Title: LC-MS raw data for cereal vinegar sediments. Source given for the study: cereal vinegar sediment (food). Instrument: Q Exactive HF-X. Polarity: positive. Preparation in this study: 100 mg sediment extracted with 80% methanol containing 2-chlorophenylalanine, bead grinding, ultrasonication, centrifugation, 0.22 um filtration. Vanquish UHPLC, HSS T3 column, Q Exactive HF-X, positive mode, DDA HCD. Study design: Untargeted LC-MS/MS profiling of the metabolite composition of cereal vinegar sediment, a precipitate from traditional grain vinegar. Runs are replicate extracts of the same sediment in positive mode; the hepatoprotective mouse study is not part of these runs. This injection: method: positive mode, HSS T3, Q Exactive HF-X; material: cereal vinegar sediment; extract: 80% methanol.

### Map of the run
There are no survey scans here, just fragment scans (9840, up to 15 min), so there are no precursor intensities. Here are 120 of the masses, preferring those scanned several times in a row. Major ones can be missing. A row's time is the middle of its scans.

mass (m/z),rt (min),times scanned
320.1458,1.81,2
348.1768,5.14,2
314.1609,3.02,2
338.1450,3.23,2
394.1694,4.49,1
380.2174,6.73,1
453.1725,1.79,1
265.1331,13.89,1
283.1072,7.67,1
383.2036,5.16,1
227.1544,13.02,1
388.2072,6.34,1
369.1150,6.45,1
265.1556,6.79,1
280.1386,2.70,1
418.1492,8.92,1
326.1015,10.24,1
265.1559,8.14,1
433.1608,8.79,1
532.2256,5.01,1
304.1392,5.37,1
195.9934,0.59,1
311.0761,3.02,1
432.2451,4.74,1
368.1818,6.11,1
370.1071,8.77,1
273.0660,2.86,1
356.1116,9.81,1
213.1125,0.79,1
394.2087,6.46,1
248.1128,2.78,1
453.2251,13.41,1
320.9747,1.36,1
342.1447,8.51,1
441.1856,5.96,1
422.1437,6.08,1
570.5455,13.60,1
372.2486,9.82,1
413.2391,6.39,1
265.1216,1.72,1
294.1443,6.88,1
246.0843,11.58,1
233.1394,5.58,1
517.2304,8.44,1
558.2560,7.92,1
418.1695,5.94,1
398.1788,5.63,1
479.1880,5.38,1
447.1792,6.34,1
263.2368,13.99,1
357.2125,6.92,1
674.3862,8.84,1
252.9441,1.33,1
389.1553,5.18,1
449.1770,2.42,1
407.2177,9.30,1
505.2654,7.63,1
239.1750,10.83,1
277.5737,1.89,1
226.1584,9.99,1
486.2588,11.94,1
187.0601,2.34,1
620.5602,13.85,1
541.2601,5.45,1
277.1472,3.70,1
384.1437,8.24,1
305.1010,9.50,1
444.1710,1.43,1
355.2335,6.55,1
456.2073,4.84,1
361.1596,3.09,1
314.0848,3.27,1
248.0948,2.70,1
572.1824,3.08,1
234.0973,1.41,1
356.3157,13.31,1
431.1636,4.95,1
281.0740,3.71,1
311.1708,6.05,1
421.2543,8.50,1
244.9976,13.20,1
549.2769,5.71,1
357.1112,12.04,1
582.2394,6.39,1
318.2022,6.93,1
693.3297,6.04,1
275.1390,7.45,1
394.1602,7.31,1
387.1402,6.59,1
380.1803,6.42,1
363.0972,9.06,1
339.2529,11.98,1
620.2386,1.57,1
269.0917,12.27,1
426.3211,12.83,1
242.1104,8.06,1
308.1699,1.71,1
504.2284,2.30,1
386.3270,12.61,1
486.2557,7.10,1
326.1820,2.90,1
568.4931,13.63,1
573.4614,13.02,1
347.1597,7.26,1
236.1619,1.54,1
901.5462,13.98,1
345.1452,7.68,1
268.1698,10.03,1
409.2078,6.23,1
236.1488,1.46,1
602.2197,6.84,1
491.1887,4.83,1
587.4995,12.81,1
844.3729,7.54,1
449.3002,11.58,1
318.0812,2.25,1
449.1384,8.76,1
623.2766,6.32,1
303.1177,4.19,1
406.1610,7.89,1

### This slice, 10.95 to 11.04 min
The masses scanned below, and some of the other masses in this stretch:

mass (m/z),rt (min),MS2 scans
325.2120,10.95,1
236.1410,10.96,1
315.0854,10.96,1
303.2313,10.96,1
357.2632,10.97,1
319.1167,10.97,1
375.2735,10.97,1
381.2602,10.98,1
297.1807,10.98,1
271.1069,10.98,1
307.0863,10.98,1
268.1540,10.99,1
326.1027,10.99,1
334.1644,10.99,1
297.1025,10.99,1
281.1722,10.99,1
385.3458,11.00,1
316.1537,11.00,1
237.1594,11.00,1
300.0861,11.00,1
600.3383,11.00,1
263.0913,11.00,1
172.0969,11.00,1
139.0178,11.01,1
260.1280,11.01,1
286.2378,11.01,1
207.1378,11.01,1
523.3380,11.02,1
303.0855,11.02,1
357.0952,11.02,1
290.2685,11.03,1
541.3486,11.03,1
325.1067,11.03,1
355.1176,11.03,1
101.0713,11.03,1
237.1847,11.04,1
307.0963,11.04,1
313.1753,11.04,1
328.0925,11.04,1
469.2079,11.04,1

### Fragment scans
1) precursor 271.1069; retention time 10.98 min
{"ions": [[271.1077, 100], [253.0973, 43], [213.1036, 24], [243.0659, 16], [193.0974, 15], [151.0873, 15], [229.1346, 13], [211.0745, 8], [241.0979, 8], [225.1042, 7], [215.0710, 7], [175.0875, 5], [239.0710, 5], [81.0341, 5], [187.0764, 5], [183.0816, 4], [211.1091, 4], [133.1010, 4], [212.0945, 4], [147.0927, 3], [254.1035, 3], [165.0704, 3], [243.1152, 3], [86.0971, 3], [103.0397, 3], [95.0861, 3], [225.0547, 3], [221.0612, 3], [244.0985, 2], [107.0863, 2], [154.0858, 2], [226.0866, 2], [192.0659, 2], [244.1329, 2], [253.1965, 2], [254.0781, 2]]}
Probably not a sample metabolite as such: calcium adduct ion, CaC9H19N4O3+. Estimated probability 0.57.

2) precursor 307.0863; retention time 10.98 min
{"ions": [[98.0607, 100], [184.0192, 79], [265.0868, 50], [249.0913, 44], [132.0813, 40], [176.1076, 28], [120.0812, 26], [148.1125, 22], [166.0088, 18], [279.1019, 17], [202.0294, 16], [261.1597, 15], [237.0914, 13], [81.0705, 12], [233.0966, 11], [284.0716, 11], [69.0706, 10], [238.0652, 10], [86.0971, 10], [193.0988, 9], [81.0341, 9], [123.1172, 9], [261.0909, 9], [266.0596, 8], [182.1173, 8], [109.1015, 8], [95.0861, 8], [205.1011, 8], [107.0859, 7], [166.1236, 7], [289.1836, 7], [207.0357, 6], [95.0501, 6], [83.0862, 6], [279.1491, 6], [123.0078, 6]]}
Low-mass fragments fit 148.1125 C10H14N+, 132.0813 C9H10N+, 123.1172 C9H15+, 120.0812 C8H10N+, 109.1015 C8H13+, 107.0859 C8H11+, 98.0607 C5H8NO+, 95.0861 C7H11+, 95.0501 C6H7O+, 86.0971 C5H12N+, 83.0862 C6H11+, 81.0705 C6H9+, 81.0341 C5H5O+, 69.0706 C5H9+. Often a marker: 120.0812 (phenylalanine immonium); isomers are possible.

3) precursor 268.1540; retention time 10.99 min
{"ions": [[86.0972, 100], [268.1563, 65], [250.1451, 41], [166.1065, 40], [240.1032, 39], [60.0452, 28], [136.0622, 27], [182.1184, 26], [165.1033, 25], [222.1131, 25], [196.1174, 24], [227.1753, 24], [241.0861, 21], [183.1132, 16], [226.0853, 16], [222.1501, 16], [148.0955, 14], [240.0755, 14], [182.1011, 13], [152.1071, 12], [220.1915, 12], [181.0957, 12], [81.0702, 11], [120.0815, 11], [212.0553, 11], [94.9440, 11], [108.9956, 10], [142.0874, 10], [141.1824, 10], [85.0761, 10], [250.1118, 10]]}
Ion formula C14H22NO4+; adduct and structure open.

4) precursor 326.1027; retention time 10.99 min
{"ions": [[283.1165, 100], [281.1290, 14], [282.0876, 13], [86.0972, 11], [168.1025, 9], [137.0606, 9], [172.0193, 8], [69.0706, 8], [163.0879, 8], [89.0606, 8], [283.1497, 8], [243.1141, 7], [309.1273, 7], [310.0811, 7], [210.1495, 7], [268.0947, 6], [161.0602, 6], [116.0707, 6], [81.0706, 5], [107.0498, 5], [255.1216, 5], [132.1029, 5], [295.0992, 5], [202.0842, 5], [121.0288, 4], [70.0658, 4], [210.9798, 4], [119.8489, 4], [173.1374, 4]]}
Low-mass fragments fit 137.0606 C8H9O2+, 116.0707 C5H10NO2+, 107.0498 C7H7O+, 89.0606 C4H9O2+, 86.0972 C5H12N+, 81.0706 C6H9+, 69.0706 C5H9+.

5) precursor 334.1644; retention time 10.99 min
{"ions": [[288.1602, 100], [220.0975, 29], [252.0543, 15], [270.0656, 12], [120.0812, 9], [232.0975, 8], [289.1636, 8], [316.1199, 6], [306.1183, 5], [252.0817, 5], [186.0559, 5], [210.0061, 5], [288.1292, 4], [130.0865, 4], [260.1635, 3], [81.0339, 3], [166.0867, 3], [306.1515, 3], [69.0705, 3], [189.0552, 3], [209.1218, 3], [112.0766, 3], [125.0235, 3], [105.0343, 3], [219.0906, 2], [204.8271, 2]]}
Ion C18H24NO5+, likely [M+H]+ of C18H23NO5; structure open. Estimated probability 0.83.
Assigned peaks: 120.0812 = C8H10N+; 130.0865 = C6H12NO2+; 186.0559 = C11H8NO2+; 220.0975 = C12H14NO3+; 232.0975 = C13H14NO3+; 288.1602 = C17H22NO3+

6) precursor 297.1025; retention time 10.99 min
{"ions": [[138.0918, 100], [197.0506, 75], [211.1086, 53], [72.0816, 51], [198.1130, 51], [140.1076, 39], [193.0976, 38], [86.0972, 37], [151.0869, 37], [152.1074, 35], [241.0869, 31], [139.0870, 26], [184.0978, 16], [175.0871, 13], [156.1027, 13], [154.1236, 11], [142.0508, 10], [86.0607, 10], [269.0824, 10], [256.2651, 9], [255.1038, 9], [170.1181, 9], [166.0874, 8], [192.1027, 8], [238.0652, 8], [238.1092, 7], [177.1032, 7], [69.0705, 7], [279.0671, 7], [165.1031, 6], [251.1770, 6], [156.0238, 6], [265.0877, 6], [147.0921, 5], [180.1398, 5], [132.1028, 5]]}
Low-mass fragments fit 170.1181 C9H16NO2+, 166.0874 C9H12NO2+, 165.1031 C9H13N2O+, 156.1027 C8H14NO2+, 154.1236 C9H16NO+, 152.1074 C9H14NO+, 151.0869 C8H11N2O+, 147.0921 C9H11N2+, 142.0508 C6H8NO3+, 140.1076 C8H14NO+, 139.0870 C7H11N2O+, 138.0918 C8H12NO+, 132.1028 C6H14NO2+, 86.0972 C5H12N+, 86.0607 C4H8NO+, 72.0816 C4H10N+, 69.0705 C5H9+. Often a marker: 86.0972 (leucine or isoleucine immonium); isomers are possible.

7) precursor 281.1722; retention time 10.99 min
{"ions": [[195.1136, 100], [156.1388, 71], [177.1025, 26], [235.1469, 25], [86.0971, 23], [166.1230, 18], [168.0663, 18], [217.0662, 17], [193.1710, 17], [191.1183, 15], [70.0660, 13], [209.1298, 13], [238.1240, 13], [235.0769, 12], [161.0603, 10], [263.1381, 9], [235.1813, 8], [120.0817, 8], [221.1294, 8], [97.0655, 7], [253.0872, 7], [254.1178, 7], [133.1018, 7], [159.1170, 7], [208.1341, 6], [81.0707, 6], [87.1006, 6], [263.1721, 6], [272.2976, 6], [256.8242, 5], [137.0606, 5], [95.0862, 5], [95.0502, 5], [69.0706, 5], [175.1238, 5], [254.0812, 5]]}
Low-mass fragments fit 97.0655 C6H9O+, 95.0862 C7H11+, 86.0971 C5H12N+, 81.0707 C6H9+, 69.0706 C5H9+. Often a marker: 86.0971 (leucine or isoleucine immonium); isomers are possible.

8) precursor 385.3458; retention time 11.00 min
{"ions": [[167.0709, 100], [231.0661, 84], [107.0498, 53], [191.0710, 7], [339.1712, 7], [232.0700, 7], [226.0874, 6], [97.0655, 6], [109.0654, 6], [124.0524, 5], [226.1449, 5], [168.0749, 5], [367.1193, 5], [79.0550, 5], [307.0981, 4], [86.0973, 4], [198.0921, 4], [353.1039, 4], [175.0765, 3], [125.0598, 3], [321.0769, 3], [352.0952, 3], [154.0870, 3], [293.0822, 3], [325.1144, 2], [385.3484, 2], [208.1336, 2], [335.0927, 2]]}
Low-mass fragments fit 109.0654 C7H9O+, 107.0498 C7H7O+, 97.0655 C6H9O+.

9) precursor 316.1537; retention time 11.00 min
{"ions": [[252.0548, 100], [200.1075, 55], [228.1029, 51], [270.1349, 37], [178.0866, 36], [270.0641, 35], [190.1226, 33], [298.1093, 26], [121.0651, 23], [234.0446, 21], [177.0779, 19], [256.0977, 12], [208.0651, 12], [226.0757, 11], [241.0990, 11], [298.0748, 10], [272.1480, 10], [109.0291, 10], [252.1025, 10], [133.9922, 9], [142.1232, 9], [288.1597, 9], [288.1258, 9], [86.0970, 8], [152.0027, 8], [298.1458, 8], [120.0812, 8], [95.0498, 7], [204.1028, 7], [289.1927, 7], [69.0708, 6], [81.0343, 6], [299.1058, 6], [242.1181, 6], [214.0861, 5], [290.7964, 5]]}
Ion C18H22NO4+, likely [M+H]+ of C18H21NO4; structure open.

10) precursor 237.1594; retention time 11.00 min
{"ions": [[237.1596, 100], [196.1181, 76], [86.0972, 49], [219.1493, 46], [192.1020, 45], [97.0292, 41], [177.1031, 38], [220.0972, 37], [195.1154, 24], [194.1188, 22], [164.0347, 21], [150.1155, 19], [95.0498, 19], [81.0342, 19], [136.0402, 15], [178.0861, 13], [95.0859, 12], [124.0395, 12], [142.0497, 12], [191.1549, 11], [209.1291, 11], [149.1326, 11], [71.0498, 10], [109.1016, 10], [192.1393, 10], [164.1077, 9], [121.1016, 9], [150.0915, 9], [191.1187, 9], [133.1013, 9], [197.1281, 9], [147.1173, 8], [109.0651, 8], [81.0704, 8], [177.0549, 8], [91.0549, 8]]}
Best ion formula, uncertain: C13H21N2O2+. Estimated probability 0.56.
Assigned peaks: 71.0498 = C4H7O+; 81.0342 = C5H5O+; 81.0704 = C6H9+; 86.0972 = C5H12N+; 91.0549 = C7H7+; 95.0498 = C6H7O+; 95.0859 = C7H11+; 97.0292 = C5H5O2+; 109.0651 = C7H9O+; 109.1016 = C8H13+; 121.1016 = C9H13+; 124.0395 = C6H6NO2+; 133.1013 = C10H13+; 136.0402 = C7H6NO2+; 147.1173 = C11H15+; 149.1326 = C11H17+; 150.0915 = C9H12NO+; 150.1155 = C9H14N2+•; 164.1077 = C10H14NO+; 177.1031 = C10H13N2O+; 178.0861 = C10H12NO2+; 191.1187 = C11H15N2O+; 191.1549 = C12H19N2+; 192.1020 = C11H14NO2+; 192.1393 = C12H18NO+; 194.1188 = C11H16NO2+; 209.1291 = C11H17N2O2+; 219.1493 = C13H19N2O+; 237.1596 = C13H21N2O2+ (precursor)

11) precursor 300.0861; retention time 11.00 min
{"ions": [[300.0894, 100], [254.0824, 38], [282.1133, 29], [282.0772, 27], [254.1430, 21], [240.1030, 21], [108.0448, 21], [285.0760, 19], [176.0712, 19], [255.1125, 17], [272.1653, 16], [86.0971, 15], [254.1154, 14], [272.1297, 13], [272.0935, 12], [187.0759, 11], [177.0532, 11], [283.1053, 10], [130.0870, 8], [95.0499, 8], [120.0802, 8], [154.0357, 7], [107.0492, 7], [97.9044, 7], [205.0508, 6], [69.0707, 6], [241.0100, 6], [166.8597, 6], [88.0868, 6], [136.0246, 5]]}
Best ion formula, uncertain: C16H14NO5+. A better scan would help confirm this.

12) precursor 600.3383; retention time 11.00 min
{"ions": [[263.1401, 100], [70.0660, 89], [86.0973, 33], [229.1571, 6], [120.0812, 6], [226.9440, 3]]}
Best ion formula, uncertain: C31H46N5O7+. Estimated probability 0.66.
Assigned peaks: 70.0660 = C4H8N+; 86.0973 = C5H12N+; 120.0812 = C8H10N+; 263.1401 = C14H19N2O3+

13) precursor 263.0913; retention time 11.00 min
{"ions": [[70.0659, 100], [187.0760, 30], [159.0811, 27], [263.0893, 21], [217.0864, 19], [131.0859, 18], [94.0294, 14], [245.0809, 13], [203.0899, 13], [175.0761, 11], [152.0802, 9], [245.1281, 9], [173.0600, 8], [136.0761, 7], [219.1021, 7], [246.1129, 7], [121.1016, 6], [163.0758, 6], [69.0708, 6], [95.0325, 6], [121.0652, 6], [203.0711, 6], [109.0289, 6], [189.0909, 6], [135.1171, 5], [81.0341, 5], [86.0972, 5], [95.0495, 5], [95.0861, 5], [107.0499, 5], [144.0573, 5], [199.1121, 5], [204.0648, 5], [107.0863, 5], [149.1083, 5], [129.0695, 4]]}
Neutral losses: H2O to 245.0809, CH2O2 to 217.0864. Low-mass fragments fit 131.0859 C10H11+, 121.1016 C9H13+, 121.0652 C8H9O+, 109.0289 C6H5O2+, 107.0499 C7H7O+, 95.0861 C7H11+, 95.0495 C6H7O+, 94.0294 C5H4NO+, 86.0972 C5H12N+, 81.0341 C5H5O+, 70.0659 C4H8N+. Often a marker: 70.0659 (proline immonium); isomers are possible.

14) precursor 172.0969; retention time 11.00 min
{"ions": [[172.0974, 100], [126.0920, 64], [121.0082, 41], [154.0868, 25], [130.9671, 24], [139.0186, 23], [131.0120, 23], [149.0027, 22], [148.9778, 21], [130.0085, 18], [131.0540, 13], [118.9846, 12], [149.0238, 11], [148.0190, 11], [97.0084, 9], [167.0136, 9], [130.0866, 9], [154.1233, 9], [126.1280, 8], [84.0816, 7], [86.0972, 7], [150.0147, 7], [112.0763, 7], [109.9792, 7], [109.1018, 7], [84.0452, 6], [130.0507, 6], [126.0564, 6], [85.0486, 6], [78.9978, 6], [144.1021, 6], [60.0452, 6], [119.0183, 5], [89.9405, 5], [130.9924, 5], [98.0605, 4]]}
Ion C8H14NO3+, likely [M+H]+ of C8H13NO3; structure open.

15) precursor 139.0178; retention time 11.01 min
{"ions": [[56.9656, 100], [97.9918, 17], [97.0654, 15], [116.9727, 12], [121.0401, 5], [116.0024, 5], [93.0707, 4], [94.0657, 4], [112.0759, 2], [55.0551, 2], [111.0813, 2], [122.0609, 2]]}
Probably not a sample metabolite as such: calcium adduct ion, CaC4H7N2O+. Estimated probability 0.92.

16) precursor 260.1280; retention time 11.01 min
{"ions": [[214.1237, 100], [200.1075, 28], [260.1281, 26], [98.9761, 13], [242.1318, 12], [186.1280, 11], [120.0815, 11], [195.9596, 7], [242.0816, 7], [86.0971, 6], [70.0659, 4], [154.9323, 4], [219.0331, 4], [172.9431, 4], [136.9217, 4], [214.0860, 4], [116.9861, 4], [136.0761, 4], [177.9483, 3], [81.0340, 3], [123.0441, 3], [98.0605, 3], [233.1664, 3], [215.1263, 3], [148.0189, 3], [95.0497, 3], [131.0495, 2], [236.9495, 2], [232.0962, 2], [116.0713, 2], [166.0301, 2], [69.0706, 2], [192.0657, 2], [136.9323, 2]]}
Ion formula C15H18NO3+; adduct and structure open. Estimated probability 1.00.
Possible structures for C15H17NO3 [M+H]+ (probability): 2-(hex-5-ynoylamino)-3-phenylpropanoic acid, C#CCCCC(=O)NC(Cc1ccccc1)C(=O)O 0.13; something else 0.87
Assigned peaks: 70.0659 = C4H8N+; 86.0971 = C5H12N+; 120.0815 = C8H10N+; 186.1280 = C13H16N+; 200.1075 = C13H14NO+; 214.1237 = C14H16NO+; 260.1281 = C15H18NO3+ (precursor)

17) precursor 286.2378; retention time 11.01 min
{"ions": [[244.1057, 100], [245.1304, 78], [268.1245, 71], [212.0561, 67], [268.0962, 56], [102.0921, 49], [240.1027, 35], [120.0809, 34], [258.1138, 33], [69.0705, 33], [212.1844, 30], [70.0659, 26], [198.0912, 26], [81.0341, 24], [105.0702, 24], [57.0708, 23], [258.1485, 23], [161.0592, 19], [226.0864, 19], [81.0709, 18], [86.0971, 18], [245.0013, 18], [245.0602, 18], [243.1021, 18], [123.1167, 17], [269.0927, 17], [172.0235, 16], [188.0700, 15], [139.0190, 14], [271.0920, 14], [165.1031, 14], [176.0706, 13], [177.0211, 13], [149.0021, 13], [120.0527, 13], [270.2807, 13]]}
Best ion formula, uncertain: C16H32NO3+.

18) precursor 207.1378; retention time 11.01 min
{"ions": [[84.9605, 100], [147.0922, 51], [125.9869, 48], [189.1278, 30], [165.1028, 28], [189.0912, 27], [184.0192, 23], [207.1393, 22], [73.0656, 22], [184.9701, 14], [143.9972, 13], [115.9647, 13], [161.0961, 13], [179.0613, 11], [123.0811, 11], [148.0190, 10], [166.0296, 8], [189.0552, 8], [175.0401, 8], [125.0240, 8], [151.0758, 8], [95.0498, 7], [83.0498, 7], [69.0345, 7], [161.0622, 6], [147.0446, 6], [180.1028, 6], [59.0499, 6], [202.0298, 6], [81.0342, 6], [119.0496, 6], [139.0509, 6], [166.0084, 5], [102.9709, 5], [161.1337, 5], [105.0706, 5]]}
Best ion formula, uncertain: C13H19O2+. Much of the strong signal is not assigned to this ion.

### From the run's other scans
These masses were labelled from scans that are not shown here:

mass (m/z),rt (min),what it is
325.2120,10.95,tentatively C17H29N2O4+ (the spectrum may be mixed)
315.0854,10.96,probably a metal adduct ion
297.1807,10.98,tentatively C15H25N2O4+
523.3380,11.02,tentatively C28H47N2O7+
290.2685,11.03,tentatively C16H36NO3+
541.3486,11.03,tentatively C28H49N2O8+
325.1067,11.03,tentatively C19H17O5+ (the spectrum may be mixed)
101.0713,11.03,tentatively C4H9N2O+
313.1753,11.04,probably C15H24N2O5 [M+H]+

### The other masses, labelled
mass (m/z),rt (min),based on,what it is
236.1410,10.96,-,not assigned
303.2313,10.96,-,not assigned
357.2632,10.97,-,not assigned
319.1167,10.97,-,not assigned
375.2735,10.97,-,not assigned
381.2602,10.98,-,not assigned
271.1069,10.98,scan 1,probably a calcium adduct ion
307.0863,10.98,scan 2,not assigned
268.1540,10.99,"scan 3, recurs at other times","probably C14H22NO4+ (perhaps background, or a peak's tail)"
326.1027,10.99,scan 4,not assigned
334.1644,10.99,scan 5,probably C18H23NO5 [M+H]+
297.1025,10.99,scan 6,not assigned
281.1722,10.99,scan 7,not assigned
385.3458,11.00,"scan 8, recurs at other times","not assigned (perhaps background, or a peak's tail)"
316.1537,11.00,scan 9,probably C18H21NO4 [M+H]+
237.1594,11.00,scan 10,tentatively C13H21N2O2+
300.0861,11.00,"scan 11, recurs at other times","tentatively C16H14NO5+ (perhaps background, or a peak's tail)"
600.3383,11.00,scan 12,tentatively C31H46N5O7+
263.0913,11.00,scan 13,not assigned
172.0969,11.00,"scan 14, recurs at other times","probably C8H13NO3 [M+H]+ (perhaps background, or a peak's tail)"
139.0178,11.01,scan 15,probably a calcium adduct ion
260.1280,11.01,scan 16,C15H18NO3+
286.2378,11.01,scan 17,tentatively C16H32NO3+
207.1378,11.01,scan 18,tentatively C13H19O2+ (the spectrum may be mixed)
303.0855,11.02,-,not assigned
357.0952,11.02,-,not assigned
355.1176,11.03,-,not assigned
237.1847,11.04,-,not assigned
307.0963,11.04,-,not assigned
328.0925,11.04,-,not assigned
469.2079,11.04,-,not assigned